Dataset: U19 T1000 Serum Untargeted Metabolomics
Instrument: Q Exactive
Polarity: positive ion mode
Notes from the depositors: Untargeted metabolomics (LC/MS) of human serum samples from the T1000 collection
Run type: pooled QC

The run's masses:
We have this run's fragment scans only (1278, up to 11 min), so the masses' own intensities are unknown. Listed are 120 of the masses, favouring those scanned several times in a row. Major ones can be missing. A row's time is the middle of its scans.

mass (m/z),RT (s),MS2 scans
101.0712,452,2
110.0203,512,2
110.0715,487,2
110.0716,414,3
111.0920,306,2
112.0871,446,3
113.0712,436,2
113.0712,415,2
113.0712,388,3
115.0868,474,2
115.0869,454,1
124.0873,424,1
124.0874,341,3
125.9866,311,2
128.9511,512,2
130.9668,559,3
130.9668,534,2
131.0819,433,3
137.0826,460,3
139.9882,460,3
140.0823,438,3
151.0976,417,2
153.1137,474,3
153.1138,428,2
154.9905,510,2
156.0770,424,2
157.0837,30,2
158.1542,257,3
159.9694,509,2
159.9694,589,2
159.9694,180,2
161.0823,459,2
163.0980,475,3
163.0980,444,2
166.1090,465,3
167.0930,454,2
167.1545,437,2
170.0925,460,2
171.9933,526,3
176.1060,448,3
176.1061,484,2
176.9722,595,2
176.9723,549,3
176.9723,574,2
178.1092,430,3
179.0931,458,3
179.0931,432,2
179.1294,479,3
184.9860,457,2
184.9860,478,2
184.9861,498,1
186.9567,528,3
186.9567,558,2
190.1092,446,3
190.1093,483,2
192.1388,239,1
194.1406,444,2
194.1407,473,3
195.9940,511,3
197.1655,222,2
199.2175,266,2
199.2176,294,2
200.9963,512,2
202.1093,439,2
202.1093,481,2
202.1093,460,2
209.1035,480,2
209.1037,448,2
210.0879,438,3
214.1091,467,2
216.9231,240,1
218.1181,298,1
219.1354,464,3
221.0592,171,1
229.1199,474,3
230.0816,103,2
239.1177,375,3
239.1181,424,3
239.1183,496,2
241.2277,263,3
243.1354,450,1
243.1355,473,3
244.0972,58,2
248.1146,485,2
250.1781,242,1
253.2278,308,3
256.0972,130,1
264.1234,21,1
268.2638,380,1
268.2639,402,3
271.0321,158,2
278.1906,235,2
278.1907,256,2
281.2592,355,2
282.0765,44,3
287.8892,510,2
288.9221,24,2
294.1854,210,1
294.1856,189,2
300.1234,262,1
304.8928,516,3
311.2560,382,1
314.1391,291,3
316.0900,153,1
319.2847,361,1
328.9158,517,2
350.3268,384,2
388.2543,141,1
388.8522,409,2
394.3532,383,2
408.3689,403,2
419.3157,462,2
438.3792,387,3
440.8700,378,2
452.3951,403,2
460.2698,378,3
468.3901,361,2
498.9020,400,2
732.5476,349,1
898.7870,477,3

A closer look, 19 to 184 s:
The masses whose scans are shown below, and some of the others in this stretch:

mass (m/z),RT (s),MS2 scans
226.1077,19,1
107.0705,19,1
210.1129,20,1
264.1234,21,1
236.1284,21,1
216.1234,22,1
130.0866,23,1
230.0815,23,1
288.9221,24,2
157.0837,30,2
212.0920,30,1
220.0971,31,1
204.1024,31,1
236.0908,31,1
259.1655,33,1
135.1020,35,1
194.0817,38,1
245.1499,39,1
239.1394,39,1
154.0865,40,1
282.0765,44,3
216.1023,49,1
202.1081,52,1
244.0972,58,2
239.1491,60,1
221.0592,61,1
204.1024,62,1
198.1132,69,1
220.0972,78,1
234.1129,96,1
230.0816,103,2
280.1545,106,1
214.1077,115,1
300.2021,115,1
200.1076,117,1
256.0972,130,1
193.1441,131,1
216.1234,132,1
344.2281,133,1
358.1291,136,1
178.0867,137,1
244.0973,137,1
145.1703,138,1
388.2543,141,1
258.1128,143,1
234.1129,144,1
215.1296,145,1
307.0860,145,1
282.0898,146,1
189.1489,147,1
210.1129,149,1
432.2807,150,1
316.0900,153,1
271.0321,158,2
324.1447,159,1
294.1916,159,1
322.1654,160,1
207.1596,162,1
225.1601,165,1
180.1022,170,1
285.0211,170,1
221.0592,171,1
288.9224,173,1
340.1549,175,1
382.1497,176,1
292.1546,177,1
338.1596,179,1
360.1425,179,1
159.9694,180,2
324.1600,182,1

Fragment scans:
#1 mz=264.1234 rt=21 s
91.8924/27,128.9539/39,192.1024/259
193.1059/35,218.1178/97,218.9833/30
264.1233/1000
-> Composition C14H18NO4+; not identified further. Estimated probability 0.99.
Peaks: 264.1233 C14H18NO4+ precursor; 218.1178 C13H16NO2+; 192.1024 C11H14NO2+

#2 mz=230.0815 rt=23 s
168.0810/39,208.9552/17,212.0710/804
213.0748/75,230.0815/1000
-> Ion C13H12NO3+, likely [M+H]+ of C13H11NO3; structure open. Estimated probability 0.97.
Peaks: 230.0815 C13H12NO3+ precursor; 212.0710 C13H10NO2+; 168.0810 C12H10N+

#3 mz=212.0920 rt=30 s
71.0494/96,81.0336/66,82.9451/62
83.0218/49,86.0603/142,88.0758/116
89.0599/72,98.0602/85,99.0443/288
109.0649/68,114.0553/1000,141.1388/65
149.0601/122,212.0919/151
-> Composition C10H14NO4+; not identified further. Estimated probability 0.99.
Peaks: 212.0919 C10H14NO4+ precursor; 149.0601 C9H9O2+; 114.0553 C5H8NO2+; 109.0649 C7H9O+; 99.0443 C5H7O2+; 98.0602 C5H8NO+; 89.0599 C4H9O2+; 88.0758 C4H10NO+; 86.0603 C4H8NO+; 81.0336 C5H5O+; 71.0494 C4H7O+

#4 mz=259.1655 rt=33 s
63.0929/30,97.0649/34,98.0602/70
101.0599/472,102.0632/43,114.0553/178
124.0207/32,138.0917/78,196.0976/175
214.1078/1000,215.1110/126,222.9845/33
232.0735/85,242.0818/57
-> Composition C12H23N2O4+; not identified further. Estimated probability 0.99.
Peaks: 214.1078 C10H16NO4+; 196.0976 C10H14NO3+; 138.0917 C8H12NO+; 114.0553 C5H8NO2+; 101.0599 C5H9O2+; 98.0602 C5H8NO+

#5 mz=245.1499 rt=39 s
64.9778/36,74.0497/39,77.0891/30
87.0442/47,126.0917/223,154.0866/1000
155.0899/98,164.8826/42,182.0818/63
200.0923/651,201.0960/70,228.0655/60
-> Composition C11H21N2O4+; not identified further. Estimated probability 0.99.
Peaks: 200.0923 C9H14NO4+; 182.0818 C9H12NO3+; 154.0866 C8H12NO2+; 126.0917 C7H12NO+; 87.0442 C4H7O2+

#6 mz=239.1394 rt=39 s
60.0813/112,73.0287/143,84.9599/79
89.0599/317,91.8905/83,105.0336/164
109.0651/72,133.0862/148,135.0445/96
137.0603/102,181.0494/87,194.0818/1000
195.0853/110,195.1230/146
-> Composition C12H19N2O3+; not identified further. Estimated probability 0.90.
Peaks: 194.0818 C10H12NO3+; 137.0603 C8H9O2+; 135.0445 C8H7O2+; 109.0651 C7H9O+; 105.0336 C7H5O+; 73.0287 C3H5O2+; 60.0813 C3H10N+

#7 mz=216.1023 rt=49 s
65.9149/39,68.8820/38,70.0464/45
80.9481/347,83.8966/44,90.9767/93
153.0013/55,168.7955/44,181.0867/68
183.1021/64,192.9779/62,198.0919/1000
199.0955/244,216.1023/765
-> Ion C13H14NO2+, likely [M+H]+ of C13H13NO2; structure open. Estimated probability 0.92.
Peaks: 216.1023 C13H14NO2+ precursor; 198.0919 C13H12NO+

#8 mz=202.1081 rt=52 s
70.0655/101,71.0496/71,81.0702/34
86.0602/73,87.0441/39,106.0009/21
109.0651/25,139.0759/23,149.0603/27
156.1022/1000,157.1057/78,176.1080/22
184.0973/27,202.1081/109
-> Composition C9H16NO4+; not identified further. Estimated probability 0.99.
Peaks: 202.1081 C9H16NO4+ precursor; 156.1022 C8H14NO2+; 86.0602 C4H8NO+; 71.0496 C4H7O+; 70.0655 C4H8N+

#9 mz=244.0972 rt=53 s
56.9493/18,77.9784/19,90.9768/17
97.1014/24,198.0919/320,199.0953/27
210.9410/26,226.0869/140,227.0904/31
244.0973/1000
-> Ion C14H14NO3+, likely [M+H]+ of C14H13NO3; structure open. Estimated probability 0.96.
Peaks: 244.0973 C14H14NO3+ precursor; 226.0869 C14H12NO2+; 198.0919 C13H12NO+

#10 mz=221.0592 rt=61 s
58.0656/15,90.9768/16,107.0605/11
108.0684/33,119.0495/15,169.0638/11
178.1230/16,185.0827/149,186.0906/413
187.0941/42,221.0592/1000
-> Ion C10H10ClN4+, likely [M+H]+ of C10H9ClN4; structure open. Estimated probability 0.92.
Candidates for C10H9ClN4 [M+H]+, with the chance of each: 4-N-(5-chloropyrimidin-2-yl)benzene-1,4-diamine, Nc1ccc(Nc2ncc(Cl)cn2)cc1 (26%); Nc1ccc(Nc2nccc(Cl)n2)cc1 (in silico) (12%); 4-N-(6-chloropyridazin-3-yl)benzene-1,4-diamine, Nc1ccc(Nc2ccc(Cl)nn2)cc1 (3%); not listed (59%)
Peaks: 221.0592 C10H10ClN4+ precursor; 186.0906 C10H10N4+•; 185.0827 C10H9N4+

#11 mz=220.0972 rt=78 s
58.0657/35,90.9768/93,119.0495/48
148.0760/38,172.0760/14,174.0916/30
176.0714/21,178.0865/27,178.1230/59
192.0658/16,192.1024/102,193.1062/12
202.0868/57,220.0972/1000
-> Composition C12H14NO3+; not identified further. Estimated probability 0.98.
Peaks: 220.0972 C12H14NO3+ precursor; 202.0868 C12H12NO2+; 192.1024 C11H14NO2+; 192.0658 C10H10NO3+; 178.0865 C10H12NO2+; 176.0714 C10H10NO2+; 174.0916 C11H12NO+; 172.0760 C11H10NO+; 148.0760 C9H10NO+; 119.0495 C8H7O+; 58.0657 C3H8N+

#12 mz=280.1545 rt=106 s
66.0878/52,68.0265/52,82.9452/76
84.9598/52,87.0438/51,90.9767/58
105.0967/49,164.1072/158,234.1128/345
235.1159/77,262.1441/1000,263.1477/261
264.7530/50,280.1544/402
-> Composition C15H22NO4+; not identified further. Estimated probability 1.00.
Peaks: 280.1544 C15H22NO4+ precursor; 262.1441 C15H20NO3+; 234.1128 C13H16NO3+; 164.1072 C10H14NO+; 87.0438 C4H7O2+

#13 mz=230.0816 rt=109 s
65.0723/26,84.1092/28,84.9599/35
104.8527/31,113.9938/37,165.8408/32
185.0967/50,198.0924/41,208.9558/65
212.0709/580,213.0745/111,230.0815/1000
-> Ion C13H12NO3+, likely [M+H]+ of C13H11NO3; structure open. Estimated probability 0.95.
Peaks: 230.0815 C13H12NO3+ precursor; 212.0709 C13H10NO2+

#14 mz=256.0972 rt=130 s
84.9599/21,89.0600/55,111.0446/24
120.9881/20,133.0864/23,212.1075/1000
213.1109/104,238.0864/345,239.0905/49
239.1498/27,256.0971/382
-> Ion C15H14NO3+, likely [M+H]+ of C15H13NO3; structure open. Estimated probability 0.97.
Peaks: 256.0971 C15H14NO3+ precursor; 238.0864 C15H12NO2+; 212.1075 C14H14NO+

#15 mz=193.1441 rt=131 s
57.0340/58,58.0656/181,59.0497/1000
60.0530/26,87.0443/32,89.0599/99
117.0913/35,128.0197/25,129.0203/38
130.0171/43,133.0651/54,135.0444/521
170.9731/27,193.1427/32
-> Ion C9H21O4+, likely [M+H]+ of C9H20O4; structure open. Estimated probability 0.96. Class: Organooxygen compounds.
Candidates for C9H20O4 [M+H]+, with the chance of each: 2-[2-(2-hydroxypropoxy)propoxy]propan-1-ol, CC(O)COC(C)COC(C)CO (34%); 3-[3-(3-hydroxypropoxy)propoxy]propan-1-ol, OCCCOCCCOCCCO (28%); 1-[2-(2-hydroxypropoxy)propoxy]propan-2-ol, CC(O)COCC(C)OCC(C)O (5%); not listed (33%)
Peaks: 193.1427 C9H21O4+ precursor; 89.0599 C4H9O2+; 59.0497 C3H7O+; 57.0340 C3H5O+

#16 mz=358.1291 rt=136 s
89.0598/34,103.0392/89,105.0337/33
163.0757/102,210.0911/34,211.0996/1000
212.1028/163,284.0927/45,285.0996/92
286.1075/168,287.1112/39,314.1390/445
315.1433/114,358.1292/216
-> Level 4: C19H19NO6 | [M+H]+.
Peaks: 358.1292 C19H20NO6+ precursor; 314.1390 C18H20NO4+; 286.1075 C16H16NO4+; 284.0927 C16H14NO4+; 211.0996 C14H13NO+•; 163.0757 C10H11O2+; 103.0392 C4H7O3+

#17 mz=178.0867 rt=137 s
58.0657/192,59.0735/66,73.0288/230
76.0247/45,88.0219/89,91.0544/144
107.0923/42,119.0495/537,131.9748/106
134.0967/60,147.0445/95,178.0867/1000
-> Tentative composition C10H12NO2+. Estimated probability 0.89.
Peaks: 178.0867 C10H12NO2+ precursor; 147.0445 C9H7O2+; 134.0967 C9H12N+; 119.0495 C8H7O+; 91.0544 C7H7+; 73.0288 C3H5O2+; 58.0657 C3H8N+

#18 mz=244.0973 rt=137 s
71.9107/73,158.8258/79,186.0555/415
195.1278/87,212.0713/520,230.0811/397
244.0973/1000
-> Composition C14H14NO3+; not identified further. Estimated probability 1.00.
Peaks: 244.0973 C14H14NO3+ precursor; 230.0811 C13H12NO3+; 212.0713 C13H10NO2+; 186.0555 C11H8NO2+

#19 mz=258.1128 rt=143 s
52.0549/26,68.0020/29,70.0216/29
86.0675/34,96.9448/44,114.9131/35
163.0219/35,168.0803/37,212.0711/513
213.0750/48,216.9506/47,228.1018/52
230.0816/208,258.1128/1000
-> Ion C15H16NO3+, likely [M+H]+ of C15H15NO3; structure open. Estimated probability 0.90.
Peaks: 258.1128 C15H16NO3+ precursor; 230.0816 C13H12NO3+; 228.1018 C14H14NO2+; 212.0711 C13H10NO2+; 168.0803 C12H10N+

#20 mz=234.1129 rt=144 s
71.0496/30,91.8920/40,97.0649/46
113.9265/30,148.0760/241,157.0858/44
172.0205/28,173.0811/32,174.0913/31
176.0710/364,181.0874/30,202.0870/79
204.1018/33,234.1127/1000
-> Composition C13H16NO3+; not identified further. Estimated probability 1.00.
Peaks: 234.1127 C13H16NO3+ precursor; 204.1018 C12H14NO2+; 202.0870 C12H12NO2+; 176.0710 C10H10NO2+; 174.0913 C11H12NO+; 157.0858 C8H13O3+; 148.0760 C9H10NO+; 97.0649 C6H9O+; 71.0496 C4H7O+

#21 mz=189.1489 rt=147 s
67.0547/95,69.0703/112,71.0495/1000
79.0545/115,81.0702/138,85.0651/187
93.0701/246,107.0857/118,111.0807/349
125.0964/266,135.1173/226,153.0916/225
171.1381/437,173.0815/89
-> Ion C10H21O3+, likely [M+H]+ of C10H20O3; structure open. Estimated probability 0.97.
Candidates for C10H20O3 [M+H]+, with the chance of each: 10-Hydroxydecanoic acid, O=C(O)CCCCCCCCCO (6%); 2,6-Dimethyl-7-octene-2,3,6-triol, C=CC(C)(O)CCC(O)C(C)(C)O (4%); not listed (90%)
Peaks: 171.1381 C10H19O2+; 135.1173 C10H15+; 125.0964 C8H13O+; 111.0807 C7H11O+; 107.0857 C8H11+; 93.0701 C7H9+; 85.0651 C5H9O+; 81.0702 C6H9+; 79.0545 C6H7+; 71.0495 C4H7O+; 69.0703 C5H9+; 67.0547 C5H7+

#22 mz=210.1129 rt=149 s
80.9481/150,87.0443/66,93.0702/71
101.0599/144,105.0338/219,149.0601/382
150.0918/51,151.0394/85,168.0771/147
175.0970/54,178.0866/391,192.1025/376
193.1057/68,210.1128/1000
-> Composition C11H16NO3+; not identified further. Estimated probability 0.98.
Peaks: 210.1128 C11H16NO3+ precursor; 192.1025 C11H14NO2+; 178.0866 C10H12NO2+; 151.0394 C8H7O3+; 150.0918 C9H12NO+; 149.0601 C9H9O2+; 105.0338 C7H5O+; 101.0599 C5H9O2+; 93.0702 C7H9+; 87.0443 C4H7O2+

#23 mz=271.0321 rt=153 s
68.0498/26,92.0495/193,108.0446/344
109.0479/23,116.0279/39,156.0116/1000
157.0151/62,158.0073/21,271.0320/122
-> Neutral formula C9H10N4O2S2 ([M+H]+); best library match sulfamethizole, SMILES Cc1nnc(NS(=O)(=O)c2ccc(N)cc2)s1. Belongs to Benzenoids > Benzene and substituted derivatives.
Peaks: 271.0320 C9H11N4O2S2+ precursor; 156.0116 C6H6NO2S+ from *S(=O)(=O)c1ccc(N)cc1; 116.0279 C3H6N3S+; 108.0446 C6H6NO+; 92.0495 C6H6N+ from *c1ccc(N)cc1

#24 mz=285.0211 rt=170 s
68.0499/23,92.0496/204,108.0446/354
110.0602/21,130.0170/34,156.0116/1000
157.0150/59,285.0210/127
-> C10H9ClN4O2S, seen as [M+H]+. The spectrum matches Sulfachloropyridazine, Nc1ccc(S(=O)(=O)Nc2ccc(Cl)nn2)cc1 (MSI level 2). Alternative with the same formula: Sulfaclozine (Nc1ccc(S(=O)(=O)Nc2cncc(Cl)n2)cc1). Class: Benzene and substituted derivatives.
Peaks: 285.0210 C10H10ClN4O2S+ precursor; 156.0116 C6H6NO2S+; 130.0170 C4H5ClN3+; 110.0602 C6H8NO+; 108.0446 C6H6NO+; 92.0496 C6H6N+; 68.0499 C4H6N+

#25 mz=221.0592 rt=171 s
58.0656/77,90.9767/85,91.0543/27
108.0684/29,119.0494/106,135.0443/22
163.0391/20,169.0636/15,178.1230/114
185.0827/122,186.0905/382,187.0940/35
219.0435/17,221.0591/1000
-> Ion C10H10ClN4+, likely [M+H]+ of C10H9ClN4; structure open. Estimated probability 0.92.
Candidates for C10H9ClN4 [M+H]+, with the chance of each: 4-N-(5-chloropyrimidin-2-yl)benzene-1,4-diamine, Nc1ccc(Nc2ncc(Cl)cn2)cc1 (23%); Nc1ccc(Nc2nccc(Cl)n2)cc1 (in silico) (12%); 4-N-(6-chloropyridazin-3-yl)benzene-1,4-diamine, Nc1ccc(Nc2ccc(Cl)nn2)cc1 (3%); not listed (62%)
Peaks: 221.0591 C10H10ClN4+ precursor; 186.0905 C10H10N4+•; 185.0827 C10H9N4+; 91.0543 C7H7+

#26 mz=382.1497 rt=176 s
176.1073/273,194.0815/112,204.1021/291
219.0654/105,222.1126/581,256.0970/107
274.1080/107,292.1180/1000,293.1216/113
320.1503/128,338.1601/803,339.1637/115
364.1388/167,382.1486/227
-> Composition C18H24NO8+; not identified further. Estimated probability 0.92.
Peaks: 382.1486 C18H24NO8+ precursor; 364.1388 C18H22NO7+; 338.1601 C17H24NO6+; 320.1503 C17H22NO5+; 292.1180 C15H18NO5+; 274.1080 C15H16NO4+; 256.0970 C15H14NO3+; 222.1126 C12H16NO3+; 219.0654 C12H11O4+; 204.1021 C12H14NO2+; 194.0815 C10H12NO3+; 176.1073 C11H14NO+

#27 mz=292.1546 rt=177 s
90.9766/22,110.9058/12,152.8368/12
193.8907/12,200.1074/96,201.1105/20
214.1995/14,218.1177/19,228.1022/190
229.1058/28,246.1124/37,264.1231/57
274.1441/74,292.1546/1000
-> Ion C16H22NO4+, likely [M+H]+ of C16H21NO4; structure open. Estimated probability 0.96.
Peaks: 292.1546 C16H22NO4+ precursor; 274.1441 C16H20NO3+; 264.1231 C14H18NO4+; 246.1124 C14H16NO3+; 228.1022 C14H14NO2+; 218.1177 C13H16NO2+; 200.1074 C13H14NO+

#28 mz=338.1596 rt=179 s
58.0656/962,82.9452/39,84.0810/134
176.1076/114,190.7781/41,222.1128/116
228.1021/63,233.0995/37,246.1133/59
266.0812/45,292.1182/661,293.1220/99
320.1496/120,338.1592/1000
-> The ion is best explained as C17H24NO6+.
Peaks: 338.1592 C17H24NO6+ precursor; 320.1496 C17H22NO5+; 292.1182 C15H18NO5+; 246.1133 C14H16NO3+; 228.1021 C14H14NO2+; 222.1128 C12H16NO3+; 176.1076 C11H14NO+; 84.0810 C5H10N+; 58.0656 C3H8N+

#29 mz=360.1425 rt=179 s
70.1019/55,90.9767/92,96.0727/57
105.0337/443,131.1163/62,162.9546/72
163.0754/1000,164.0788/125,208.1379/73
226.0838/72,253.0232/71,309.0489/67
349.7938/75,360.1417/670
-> Composition C17H23NNaO6+; not identified further. This ion alone may not settle the call. Estimated probability 0.93.
Peaks: 360.1417 C17H23NNaO6+ precursor; 226.0838 C12H13NNaO2+; 163.0754 C10H11O2+; 105.0337 C7H5O+

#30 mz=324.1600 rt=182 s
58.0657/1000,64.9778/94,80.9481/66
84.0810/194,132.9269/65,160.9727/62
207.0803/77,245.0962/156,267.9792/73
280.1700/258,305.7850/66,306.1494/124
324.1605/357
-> Ion C20H22NO3+, likely [M+H]+ of C20H21NO3; structure open. Estimated probability 0.76.
Candidates for C20H21NO3 [M+H]+, with the chance of each: CN(C)CCC=C1c2ccccc2COc2ccc(C(=O)O)cc21 (40%); not listed (60%)
Peaks: 324.1605 C20H22NO3+ precursor; 306.1494 C20H20NO2+; 280.1700 C19H22NO+; 245.0962 C18H13O+; 207.0803 C15H11O+; 84.0810 C5H10N+; 58.0657 C3H8N+

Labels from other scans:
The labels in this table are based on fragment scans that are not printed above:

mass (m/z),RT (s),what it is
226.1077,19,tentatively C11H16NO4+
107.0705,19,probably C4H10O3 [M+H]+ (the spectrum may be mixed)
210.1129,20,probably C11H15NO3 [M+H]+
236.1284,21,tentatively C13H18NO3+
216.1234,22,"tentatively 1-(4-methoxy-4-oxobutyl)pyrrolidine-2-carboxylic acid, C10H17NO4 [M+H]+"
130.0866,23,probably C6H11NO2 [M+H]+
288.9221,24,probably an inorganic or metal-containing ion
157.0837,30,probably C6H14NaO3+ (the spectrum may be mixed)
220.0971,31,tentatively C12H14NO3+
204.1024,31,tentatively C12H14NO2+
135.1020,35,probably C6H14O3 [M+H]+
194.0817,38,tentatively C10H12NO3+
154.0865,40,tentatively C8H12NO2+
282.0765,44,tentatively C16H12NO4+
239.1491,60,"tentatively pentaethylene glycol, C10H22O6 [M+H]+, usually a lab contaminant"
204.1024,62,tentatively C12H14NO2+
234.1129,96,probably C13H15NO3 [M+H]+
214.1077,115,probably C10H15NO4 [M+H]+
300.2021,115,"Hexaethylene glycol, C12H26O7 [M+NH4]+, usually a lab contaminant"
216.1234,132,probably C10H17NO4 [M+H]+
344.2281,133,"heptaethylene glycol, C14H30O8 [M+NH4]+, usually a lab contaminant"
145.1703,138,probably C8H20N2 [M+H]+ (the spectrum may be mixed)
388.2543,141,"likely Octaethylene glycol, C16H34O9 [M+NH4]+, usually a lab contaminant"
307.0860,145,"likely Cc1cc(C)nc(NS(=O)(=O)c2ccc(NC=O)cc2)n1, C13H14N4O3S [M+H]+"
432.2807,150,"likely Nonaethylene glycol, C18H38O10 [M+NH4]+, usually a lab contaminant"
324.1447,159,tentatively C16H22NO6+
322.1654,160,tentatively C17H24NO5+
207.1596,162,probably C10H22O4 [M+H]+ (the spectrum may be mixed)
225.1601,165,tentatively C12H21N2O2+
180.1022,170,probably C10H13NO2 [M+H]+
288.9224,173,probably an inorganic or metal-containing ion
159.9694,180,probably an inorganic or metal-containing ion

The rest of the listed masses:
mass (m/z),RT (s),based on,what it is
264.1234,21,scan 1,C14H18NO4+
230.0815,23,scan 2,probably C13H11NO3 [M+H]+
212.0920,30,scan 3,C10H14NO4+
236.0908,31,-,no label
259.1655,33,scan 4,C12H23N2O4+
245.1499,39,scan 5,C11H21N2O4+
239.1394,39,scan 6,C12H19N2O3+
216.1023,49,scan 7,probably C13H13NO2 [M+H]+
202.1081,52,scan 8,C9H16NO4+
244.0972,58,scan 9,probably C14H13NO3 [M+H]+
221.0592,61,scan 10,probably C10H9ClN4 [M+H]+
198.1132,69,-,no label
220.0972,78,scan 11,C12H14NO3+
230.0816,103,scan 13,probably C13H11NO3 [M+H]+
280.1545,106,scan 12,C15H22NO4+
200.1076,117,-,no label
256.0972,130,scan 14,probably C15H13NO3 [M+H]+
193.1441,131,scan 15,probably C9H20O4 [M+H]+
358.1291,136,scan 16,probably C19H19NO6 [M+H]+
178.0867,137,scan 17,tentatively C10H12NO2+
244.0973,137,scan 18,C14H14NO3+
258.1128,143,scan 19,probably C15H15NO3 [M+H]+
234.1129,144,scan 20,C13H16NO3+
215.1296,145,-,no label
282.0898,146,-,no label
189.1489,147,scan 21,probably C10H20O3 [M+H]+
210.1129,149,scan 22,C11H16NO3+
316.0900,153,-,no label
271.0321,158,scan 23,"putatively sulfamethizole, C9H10N4O2S2 [M+H]+, often an added standard"
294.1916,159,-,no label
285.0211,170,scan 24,"putatively Sulfachloropyridazine or an isomer, C10H9ClN4O2S [M+H]+, often an added standard"
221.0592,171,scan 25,probably C10H9ClN4 [M+H]+
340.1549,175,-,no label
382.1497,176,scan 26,C18H24NO8+
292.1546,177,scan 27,probably C16H21NO4 [M+H]+
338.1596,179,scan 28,C17H24NO6+
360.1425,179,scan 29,probably C17H23NNaO6+
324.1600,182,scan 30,probably C20H21NO3 [M+H]+